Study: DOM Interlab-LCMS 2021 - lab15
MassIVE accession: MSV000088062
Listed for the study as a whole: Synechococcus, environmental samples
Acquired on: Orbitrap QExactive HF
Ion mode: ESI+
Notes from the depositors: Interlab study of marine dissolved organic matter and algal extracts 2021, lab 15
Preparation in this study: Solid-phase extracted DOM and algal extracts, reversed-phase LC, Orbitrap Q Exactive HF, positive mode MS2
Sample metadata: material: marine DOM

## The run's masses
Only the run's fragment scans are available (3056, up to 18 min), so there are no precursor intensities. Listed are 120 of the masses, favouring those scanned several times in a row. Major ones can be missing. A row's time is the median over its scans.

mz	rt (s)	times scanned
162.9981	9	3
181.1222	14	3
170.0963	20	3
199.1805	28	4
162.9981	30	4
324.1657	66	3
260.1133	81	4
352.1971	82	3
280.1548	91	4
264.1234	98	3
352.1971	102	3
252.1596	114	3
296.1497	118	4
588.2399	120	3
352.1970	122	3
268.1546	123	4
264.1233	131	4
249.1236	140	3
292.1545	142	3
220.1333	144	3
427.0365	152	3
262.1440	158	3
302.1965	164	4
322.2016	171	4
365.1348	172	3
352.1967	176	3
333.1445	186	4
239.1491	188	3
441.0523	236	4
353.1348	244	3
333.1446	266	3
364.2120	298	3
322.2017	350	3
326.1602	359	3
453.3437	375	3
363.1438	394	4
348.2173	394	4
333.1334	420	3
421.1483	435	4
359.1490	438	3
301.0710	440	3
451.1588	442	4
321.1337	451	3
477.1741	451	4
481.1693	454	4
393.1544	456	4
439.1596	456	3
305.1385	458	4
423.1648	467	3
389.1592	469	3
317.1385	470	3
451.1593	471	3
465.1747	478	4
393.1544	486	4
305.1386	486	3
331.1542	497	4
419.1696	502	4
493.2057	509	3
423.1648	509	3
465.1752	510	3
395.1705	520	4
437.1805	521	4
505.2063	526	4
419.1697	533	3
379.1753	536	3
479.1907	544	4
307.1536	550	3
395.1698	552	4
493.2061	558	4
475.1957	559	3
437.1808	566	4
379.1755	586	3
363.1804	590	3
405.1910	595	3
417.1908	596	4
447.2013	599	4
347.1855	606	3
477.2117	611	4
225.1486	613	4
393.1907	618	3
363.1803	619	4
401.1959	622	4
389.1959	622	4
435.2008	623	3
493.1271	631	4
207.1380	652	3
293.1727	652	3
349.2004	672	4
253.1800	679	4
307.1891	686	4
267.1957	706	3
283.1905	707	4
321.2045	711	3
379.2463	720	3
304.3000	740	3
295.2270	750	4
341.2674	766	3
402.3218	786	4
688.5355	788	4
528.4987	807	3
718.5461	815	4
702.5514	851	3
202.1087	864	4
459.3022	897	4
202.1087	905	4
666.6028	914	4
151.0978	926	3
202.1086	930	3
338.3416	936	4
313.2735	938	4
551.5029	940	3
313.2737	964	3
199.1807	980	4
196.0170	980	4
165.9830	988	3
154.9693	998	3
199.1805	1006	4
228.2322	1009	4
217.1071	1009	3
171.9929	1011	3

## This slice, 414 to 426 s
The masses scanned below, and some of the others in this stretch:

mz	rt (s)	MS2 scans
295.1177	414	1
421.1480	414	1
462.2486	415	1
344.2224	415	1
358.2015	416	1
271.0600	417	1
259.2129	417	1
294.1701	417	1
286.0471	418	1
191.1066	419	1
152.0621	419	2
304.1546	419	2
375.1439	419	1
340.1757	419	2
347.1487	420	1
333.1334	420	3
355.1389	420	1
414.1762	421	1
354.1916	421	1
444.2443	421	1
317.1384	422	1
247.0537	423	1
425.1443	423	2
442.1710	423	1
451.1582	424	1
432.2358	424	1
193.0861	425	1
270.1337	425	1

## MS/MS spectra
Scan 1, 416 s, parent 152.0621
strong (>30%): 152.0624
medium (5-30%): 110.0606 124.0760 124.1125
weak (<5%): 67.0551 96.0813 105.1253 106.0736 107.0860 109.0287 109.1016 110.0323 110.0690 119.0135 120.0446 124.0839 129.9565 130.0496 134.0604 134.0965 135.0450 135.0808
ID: Not annotated.

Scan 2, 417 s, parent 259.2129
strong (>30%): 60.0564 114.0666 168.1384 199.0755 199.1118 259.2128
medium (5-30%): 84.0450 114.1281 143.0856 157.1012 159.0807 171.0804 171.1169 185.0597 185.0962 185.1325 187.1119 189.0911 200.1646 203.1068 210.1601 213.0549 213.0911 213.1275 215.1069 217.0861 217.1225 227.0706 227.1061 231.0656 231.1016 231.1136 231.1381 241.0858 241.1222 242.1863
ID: Neutral losses: NH3 to 242.1863. Low-mass fragments fit 114.1281 C7H16N+, 114.0666 C4H8N3O+, 84.0450 C4H6NO+. Ranked ion formulas (unconfirmed): C12H27N4O2+ 0.16.

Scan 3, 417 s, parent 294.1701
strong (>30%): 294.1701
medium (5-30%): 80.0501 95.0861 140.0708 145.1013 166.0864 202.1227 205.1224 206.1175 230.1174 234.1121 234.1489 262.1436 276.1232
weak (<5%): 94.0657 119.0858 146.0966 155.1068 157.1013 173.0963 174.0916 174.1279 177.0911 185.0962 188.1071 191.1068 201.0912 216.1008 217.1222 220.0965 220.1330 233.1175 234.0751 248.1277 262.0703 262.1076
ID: Ion formula C16H24NO4+; adduct and structure open. (p = 0.99).
Peak formulas, by exact mass: 80.0501 = C5H6N+; 94.0657 = C6H8N+; 95.0861 = C7H11+; 119.0858 = C9H11+; 140.0708 = C7H10NO2+; 145.1013 = C11H13+; 146.0966 = C10H12N+; 155.1068 = C9H15O2+; 157.1013 = C12H13+; 166.0864 = C9H12NO2+; 173.0963 = C12H13O+; 174.0916 = C11H12NO+; 174.1279 = C12H16N+; 177.0911 = C11H13O2+; 185.0962 = C13H13O+; 188.1071 = C12H14NO+; 191.1068 = C12H15O2+; 201.0912 = C13H13O2+; 202.1227 = C13H16NO+; 205.1224 = C13H17O2+; 206.1175 = C12H16NO2+; 217.1222 = C14H17O2+; 220.1330 = C13H18NO2+; 230.1174 = C14H16NO2+; 233.1175 = C14H17O3+; 234.1489 = C14H20NO2+; 262.1436 = C15H20NO3+; 294.1701 = precursor

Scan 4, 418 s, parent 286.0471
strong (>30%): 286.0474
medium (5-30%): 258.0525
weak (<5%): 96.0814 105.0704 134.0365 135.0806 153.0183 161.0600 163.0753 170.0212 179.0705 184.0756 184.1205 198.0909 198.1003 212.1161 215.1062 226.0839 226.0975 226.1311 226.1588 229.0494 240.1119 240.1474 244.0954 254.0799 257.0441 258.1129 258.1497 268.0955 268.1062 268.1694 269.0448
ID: Neutral losses: CO to 258.0525. Low-mass fragments fit 135.0806 C9H11O+, 105.0704 C8H9+, 96.0814 C6H10N+. Ranked ion formulas (unconfirmed): C11H13NO6P+ 0.32.

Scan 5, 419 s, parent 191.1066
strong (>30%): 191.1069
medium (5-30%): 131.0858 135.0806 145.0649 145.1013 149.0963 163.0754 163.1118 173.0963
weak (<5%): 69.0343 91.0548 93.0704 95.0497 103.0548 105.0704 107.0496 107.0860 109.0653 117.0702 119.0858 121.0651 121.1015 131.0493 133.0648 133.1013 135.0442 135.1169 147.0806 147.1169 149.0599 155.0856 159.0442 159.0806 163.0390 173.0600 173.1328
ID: Ion formula C12H15O2+; adduct and structure open. (p = 1.00).
Peak formulas, by exact mass: 69.0343 = C4H5O+; 91.0548 = C7H7+; 93.0704 = C7H9+; 95.0497 = C6H7O+; 103.0548 = C8H7+; 105.0704 = C8H9+; 107.0496 = C7H7O+; 107.0860 = C8H11+; 109.0653 = C7H9O+; 117.0702 = C9H9+; 119.0858 = C9H11+; 121.0651 = C8H9O+; 121.1015 = C9H13+; 131.0493 = C9H7O+; 131.0858 = C10H11+; 133.0648 = C9H9O+; 133.1013 = C10H13+; 135.0442 = C8H7O2+; 135.0806 = C9H11O+; 135.1169 = C10H15+; 145.0649 = C10H9O+; 145.1013 = C11H13+; 147.0806 = C10H11O+; 147.1169 = C11H15+; 149.0599 = C9H9O2+; 149.0963 = C10H13O+; 155.0856 = C12H11+; 159.0806 = C11H11O+; 163.0754 = C10H11O2+; 163.1118 = C11H15O+; 173.0963 = C12H13O+; 191.1069 = precursor

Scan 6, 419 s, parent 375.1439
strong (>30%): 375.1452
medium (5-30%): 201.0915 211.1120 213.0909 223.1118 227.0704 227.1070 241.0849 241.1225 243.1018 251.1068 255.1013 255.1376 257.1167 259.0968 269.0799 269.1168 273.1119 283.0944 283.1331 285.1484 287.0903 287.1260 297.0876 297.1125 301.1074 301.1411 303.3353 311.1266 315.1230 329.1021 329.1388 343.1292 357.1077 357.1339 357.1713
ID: Ion formula C20H23O7+; adduct and structure open. (p = 0.97).
Peak formulas, by exact mass: 201.0915 = C13H13O2+; 211.1120 = C15H15O+; 213.0909 = C14H13O2+; 223.1118 = C16H15O+; 227.0704 = C14H11O3+; 227.1070 = C15H15O2+; 241.1225 = C16H17O2+; 243.1018 = C15H15O3+; 251.1068 = C17H15O2+; 259.0968 = C15H15O4+; 283.1331 = C18H19O3+; 285.1484 = C18H21O3+; 297.1125 = C18H17O4+; 301.1074 = C17H17O5+; 315.1230 = C18H19O5+; 329.1021 = C18H17O6+; 329.1388 = C19H21O5+; 357.1339 = C20H21O6+; 375.1452 = precursor

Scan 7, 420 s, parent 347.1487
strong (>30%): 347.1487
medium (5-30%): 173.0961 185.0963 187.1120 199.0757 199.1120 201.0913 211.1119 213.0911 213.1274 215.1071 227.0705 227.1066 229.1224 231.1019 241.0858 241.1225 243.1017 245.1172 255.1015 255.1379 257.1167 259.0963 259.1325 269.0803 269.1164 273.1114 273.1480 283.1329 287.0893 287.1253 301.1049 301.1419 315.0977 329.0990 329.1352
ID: Ion formula C19H23O6+; adduct and structure open. (p = 0.94).
Peak formulas, by exact mass: 173.0961 = C12H13O+; 185.0963 = C13H13O+; 187.1120 = C13H15O+; 199.0757 = C13H11O2+; 199.1120 = C14H15O+; 201.0913 = C13H13O2+; 211.1119 = C15H15O+; 213.0911 = C14H13O2+; 213.1274 = C15H17O+; 215.1071 = C14H15O2+; 227.0705 = C14H11O3+; 227.1066 = C15H15O2+; 229.1224 = C15H17O2+; 231.1019 = C14H15O3+; 241.0858 = C15H13O3+; 241.1225 = C16H17O2+; 243.1017 = C15H15O3+; 245.1172 = C15H17O3+; 255.1015 = C16H15O3+; 255.1379 = C17H19O2+; 259.0963 = C15H15O4+; 283.1329 = C18H19O3+; 347.1487 = precursor

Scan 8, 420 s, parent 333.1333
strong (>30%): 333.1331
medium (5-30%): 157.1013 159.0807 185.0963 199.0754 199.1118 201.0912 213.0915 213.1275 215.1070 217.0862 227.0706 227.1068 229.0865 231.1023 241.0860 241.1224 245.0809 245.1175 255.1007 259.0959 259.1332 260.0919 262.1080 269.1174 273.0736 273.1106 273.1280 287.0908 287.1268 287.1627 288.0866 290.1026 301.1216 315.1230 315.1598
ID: Ion formula C18H21O6+; adduct and structure open. A better scan would help confirm this. (p = 0.91).
Peak formulas, by exact mass: 157.1013 = C12H13+; 159.0807 = C11H11O+; 185.0963 = C13H13O+; 199.0754 = C13H11O2+; 199.1118 = C14H15O+; 201.0912 = C13H13O2+; 213.0915 = C14H13O2+; 213.1275 = C15H17O+; 215.1070 = C14H15O2+; 217.0862 = C13H13O3+; 227.0706 = C14H11O3+; 227.1068 = C15H15O2+; 229.0865 = C14H13O3+; 231.1023 = C14H15O3+; 241.0860 = C15H13O3+; 241.1224 = C16H17O2+; 245.0809 = C14H13O4+; 245.1175 = C15H17O3+; 259.1332 = C16H19O3+; 269.1174 = C17H17O3+; 315.1230 = C18H19O5+; 333.1331 = precursor

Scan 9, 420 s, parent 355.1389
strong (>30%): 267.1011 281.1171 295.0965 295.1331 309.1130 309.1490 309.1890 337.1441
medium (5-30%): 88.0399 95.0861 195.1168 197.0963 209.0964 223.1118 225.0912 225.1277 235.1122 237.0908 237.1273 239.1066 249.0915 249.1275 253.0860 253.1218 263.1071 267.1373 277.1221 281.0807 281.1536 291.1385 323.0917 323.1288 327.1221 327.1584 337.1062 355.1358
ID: Ion formula probably C17H23O8+. Another ion of the same compound would help confirm this.

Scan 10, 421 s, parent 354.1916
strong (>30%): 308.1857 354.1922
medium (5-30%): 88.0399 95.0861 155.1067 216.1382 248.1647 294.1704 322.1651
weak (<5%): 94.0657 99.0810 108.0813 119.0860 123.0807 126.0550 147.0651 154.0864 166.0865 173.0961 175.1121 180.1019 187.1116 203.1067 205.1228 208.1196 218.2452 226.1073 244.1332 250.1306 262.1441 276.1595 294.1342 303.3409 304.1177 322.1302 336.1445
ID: Ion C18H28NO6+, likely [M+H]+ of C18H27NO6; structure open. (p = 0.91). Class: Carboxylic acids and derivatives.
Peak formulas, by exact mass: 88.0399 = C3H6NO2+; 94.0657 = C6H8N+; 95.0861 = C7H11+; 108.0813 = C7H10N+; 155.1067 = C9H15O2+; 180.1019 = C10H14NO2+; 208.1196 = C8H18NO5+; 216.1382 = C14H18NO+; 226.1073 = C11H16NO4+; 248.1647 = C15H22NO2+; 294.1704 = C16H24NO4+; 308.1857 = C17H26NO4+; 322.1651 = C17H24NO5+; 354.1922 = precursor

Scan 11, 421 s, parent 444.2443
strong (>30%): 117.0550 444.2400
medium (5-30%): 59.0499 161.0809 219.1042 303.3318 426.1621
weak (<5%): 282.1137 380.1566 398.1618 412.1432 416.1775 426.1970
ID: Ion C18H38NO11+, likely [M+NH4]+ of C18H34O11; structure open. (p = 0.94). Class: Carboxylic acids and derivatives.
Chance of each structure for C18H34O11 [M+NH4]+: COC(=O)COCCOCCOCCOCCOCCOCCOCC(=O)OC: 0.46; O=C(O)CCOCCOCCOCCOCCOCCOCCOCCC(=O)O: 0.05; other: 0.49
Peak formulas, by exact mass: 59.0499 = C3H7O+; 117.0550 = C5H9O3+; 161.0809 = C7H13O4+

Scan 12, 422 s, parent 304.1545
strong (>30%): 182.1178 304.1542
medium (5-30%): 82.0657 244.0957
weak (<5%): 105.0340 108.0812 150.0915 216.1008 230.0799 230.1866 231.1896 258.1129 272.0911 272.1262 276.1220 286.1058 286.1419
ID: [M+H]+ of C17H21NO4, probably Cocaine, COC(=O)C1C(OC(=O)c2ccccc2)CC2CCC1N2C. (p = 0.87). Class: Benzene and substituted derivatives.
Chance of each structure for C17H21NO4 [M+H]+: Cocaine, COC(=O)C1C(OC(=O)c2ccccc2)CC2CCC1N2C: 0.87; other: 0.13
Peak formulas, by exact mass: 82.0657 = C5H8N+; 150.0915 = C9H12NO+; 182.1178 = C10H16NO2+ from *C1CC2CCC(C1C(=O)OC)N2C; 304.1542 = precursor

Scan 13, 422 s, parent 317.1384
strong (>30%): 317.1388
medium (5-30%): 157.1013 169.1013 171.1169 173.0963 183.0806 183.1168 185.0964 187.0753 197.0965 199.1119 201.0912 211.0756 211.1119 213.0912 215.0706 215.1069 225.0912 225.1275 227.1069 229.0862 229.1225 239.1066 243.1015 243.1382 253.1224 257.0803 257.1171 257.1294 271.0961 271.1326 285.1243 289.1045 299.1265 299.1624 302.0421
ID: Ion formula C18H21O5+; adduct and structure open. (p = 1.00).
Peak formulas, by exact mass: 157.1013 = C12H13+; 169.1013 = C13H13+; 171.1169 = C13H15+; 173.0963 = C12H13O+; 183.0806 = C13H11O+; 183.1168 = C14H15+; 185.0964 = C13H13O+; 187.0753 = C12H11O2+; 197.0965 = C14H13O+; 199.1119 = C14H15O+; 201.0912 = C13H13O2+; 211.0756 = C14H11O2+; 211.1119 = C15H15O+; 213.0912 = C14H13O2+; 215.0706 = C13H11O3+; 215.1069 = C14H15O2+; 225.0912 = C15H13O2+; 225.1275 = C16H17O+; 227.1069 = C15H15O2+; 229.0862 = C14H13O3+; 229.1225 = C15H17O2+; 239.1066 = C16H15O2+; 243.1015 = C15H15O3+; 243.1382 = C16H19O2+; 253.1224 = C17H17O2+; 257.1171 = C16H17O3+; 317.1388 = precursor

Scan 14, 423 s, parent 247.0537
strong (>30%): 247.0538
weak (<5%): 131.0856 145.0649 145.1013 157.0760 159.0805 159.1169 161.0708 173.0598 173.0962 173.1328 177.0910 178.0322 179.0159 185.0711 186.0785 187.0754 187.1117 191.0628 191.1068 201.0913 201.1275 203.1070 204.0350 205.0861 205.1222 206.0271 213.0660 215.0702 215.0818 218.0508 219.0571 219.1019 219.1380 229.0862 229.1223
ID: Neutral losses: H2S to 213.0660. Low-mass fragments fit 157.0760 C10H9N2+, 131.0856 C10H11+.

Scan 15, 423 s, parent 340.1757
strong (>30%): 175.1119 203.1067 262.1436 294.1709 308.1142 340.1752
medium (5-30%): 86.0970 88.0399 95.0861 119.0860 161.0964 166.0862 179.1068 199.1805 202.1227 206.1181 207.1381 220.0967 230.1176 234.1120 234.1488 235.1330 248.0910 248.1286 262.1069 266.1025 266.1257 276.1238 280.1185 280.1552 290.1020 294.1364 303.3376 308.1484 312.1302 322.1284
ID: Ion C17H26NO6+, likely [M+H]+ of C17H25NO6; structure open. (p = 0.89). Class: Carboxylic acids and derivatives.
Peak formulas, by exact mass: 86.0970 = C5H12N+; 88.0399 = C3H6NO2+; 95.0861 = C7H11+; 119.0860 = C9H11+; 161.0964 = C11H13O+; 166.0862 = C9H12NO2+; 175.1119 = C12H15O+; 179.1068 = C11H15O2+; 202.1227 = C13H16NO+; 203.1067 = C13H15O2+; 206.1181 = C12H16NO2+; 207.1381 = C13H19O2+; 220.0967 = C12H14NO3+; 230.1176 = C14H16NO2+; 234.1488 = C14H20NO2+; 235.1330 = C14H19O3+; 248.1286 = C14H18NO3+; 266.1025 = C13H16NO5+; 276.1238 = C15H18NO4+; 280.1185 = C14H18NO5+; 280.1552 = C15H22NO4+; 294.1709 = C16H24NO4+; 340.1752 = precursor

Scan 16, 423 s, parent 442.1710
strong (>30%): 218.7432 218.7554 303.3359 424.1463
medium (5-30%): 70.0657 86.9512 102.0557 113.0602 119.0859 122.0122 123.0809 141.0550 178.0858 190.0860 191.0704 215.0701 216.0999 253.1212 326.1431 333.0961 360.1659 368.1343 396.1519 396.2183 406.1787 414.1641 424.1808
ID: Low-mass fragments fit 141.0550 C7H9O3+, 123.0809 C8H11O+, 119.0859 C9H11+, 113.0602 C6H9O2+, 102.0557 C4H8NO2+, 70.0657 C4H8N+. Often a marker: 70.0657 (proline immonium); isomers are possible.

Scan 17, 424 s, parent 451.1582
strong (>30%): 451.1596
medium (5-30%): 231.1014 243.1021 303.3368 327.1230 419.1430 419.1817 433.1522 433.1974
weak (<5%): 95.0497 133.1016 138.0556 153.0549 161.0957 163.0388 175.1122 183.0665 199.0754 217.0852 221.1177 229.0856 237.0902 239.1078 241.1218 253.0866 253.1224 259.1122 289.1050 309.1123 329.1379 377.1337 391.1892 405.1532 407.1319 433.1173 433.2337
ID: Ion formula probably C20H28NaO10+. (p = 0.59).
Peak formulas, by exact mass: 95.0497 = C6H7O+; 133.1016 = C10H13+; 153.0549 = C8H9O3+; 161.0957 = C11H13O+; 163.0388 = C9H7O3+; 175.1122 = C12H15O+; 183.0665 = C9H11O4+; 199.0754 = C13H11O2+; 217.0852 = C11H14NaO3+; 221.1177 = C13H17O3+; 231.1014 = C14H15O3+; 237.0902 = C14H14NaO2+; 239.1078 = C16H15O2+; 243.1021 = C15H15O3+; 253.1224 = C17H17O2+; 259.1122 = C19H15O+; 289.1050 = C14H18NaO5+; 309.1123 = C19H17O4+; 327.1230 = C19H19O5+; 329.1379 = C17H22NaO5+; 405.1532 = C19H26NaO8+; 407.1319 = C18H24NaO9+; 451.1596 = precursor

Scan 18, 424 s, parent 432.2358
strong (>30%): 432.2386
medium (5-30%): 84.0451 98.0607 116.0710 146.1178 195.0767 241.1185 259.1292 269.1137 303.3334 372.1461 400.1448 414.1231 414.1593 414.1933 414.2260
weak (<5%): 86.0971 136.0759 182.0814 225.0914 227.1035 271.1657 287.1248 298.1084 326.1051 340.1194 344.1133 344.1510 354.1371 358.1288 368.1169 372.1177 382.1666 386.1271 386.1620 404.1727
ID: Neutral losses: H2O to 414.2260. Low-mass fragments fit 146.1178 C7H16NO2+, 136.0759 C8H10NO+, 116.0710 C5H10NO2+, 98.0607 C5H8NO+, 86.0971 C5H12N+, 84.0451 C4H6NO+. Often a marker: 86.0971 (leucine or isoleucine immonium), 84.0451 (glutamate or glutamine fragment); isomers are possible.

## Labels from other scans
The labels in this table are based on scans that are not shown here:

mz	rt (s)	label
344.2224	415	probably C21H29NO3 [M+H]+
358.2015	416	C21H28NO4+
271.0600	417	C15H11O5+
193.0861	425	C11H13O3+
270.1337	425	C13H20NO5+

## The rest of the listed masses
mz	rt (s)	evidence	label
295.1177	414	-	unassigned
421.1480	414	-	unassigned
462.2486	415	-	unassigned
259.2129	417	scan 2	unassigned
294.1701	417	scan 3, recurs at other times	C16H24NO4+ (perhaps background, or a peak's tail)
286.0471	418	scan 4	unassigned
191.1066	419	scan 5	C12H15O2+
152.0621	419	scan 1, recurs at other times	unassigned (perhaps background, or a peak's tail)
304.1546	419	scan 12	likely Cocaine, C17H21NO4 [M+H]+
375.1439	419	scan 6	C20H23O7+
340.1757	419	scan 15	probably C17H25NO6 [M+H]+
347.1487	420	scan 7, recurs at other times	C19H23O6+ (perhaps background, or a peak's tail)
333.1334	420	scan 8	probably C18H21O6+
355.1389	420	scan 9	tentatively C17H23O8+
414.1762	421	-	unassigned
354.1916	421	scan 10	probably C18H27NO6 [M+H]+
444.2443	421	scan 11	probably C18H34O11 [M+NH4]+, in a PEG-type series, so probably a contaminant
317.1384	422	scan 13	C18H21O5+
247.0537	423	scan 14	unassigned
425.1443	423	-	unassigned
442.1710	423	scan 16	unassigned
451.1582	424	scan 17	tentatively C20H28NaO10+
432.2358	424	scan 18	unassigned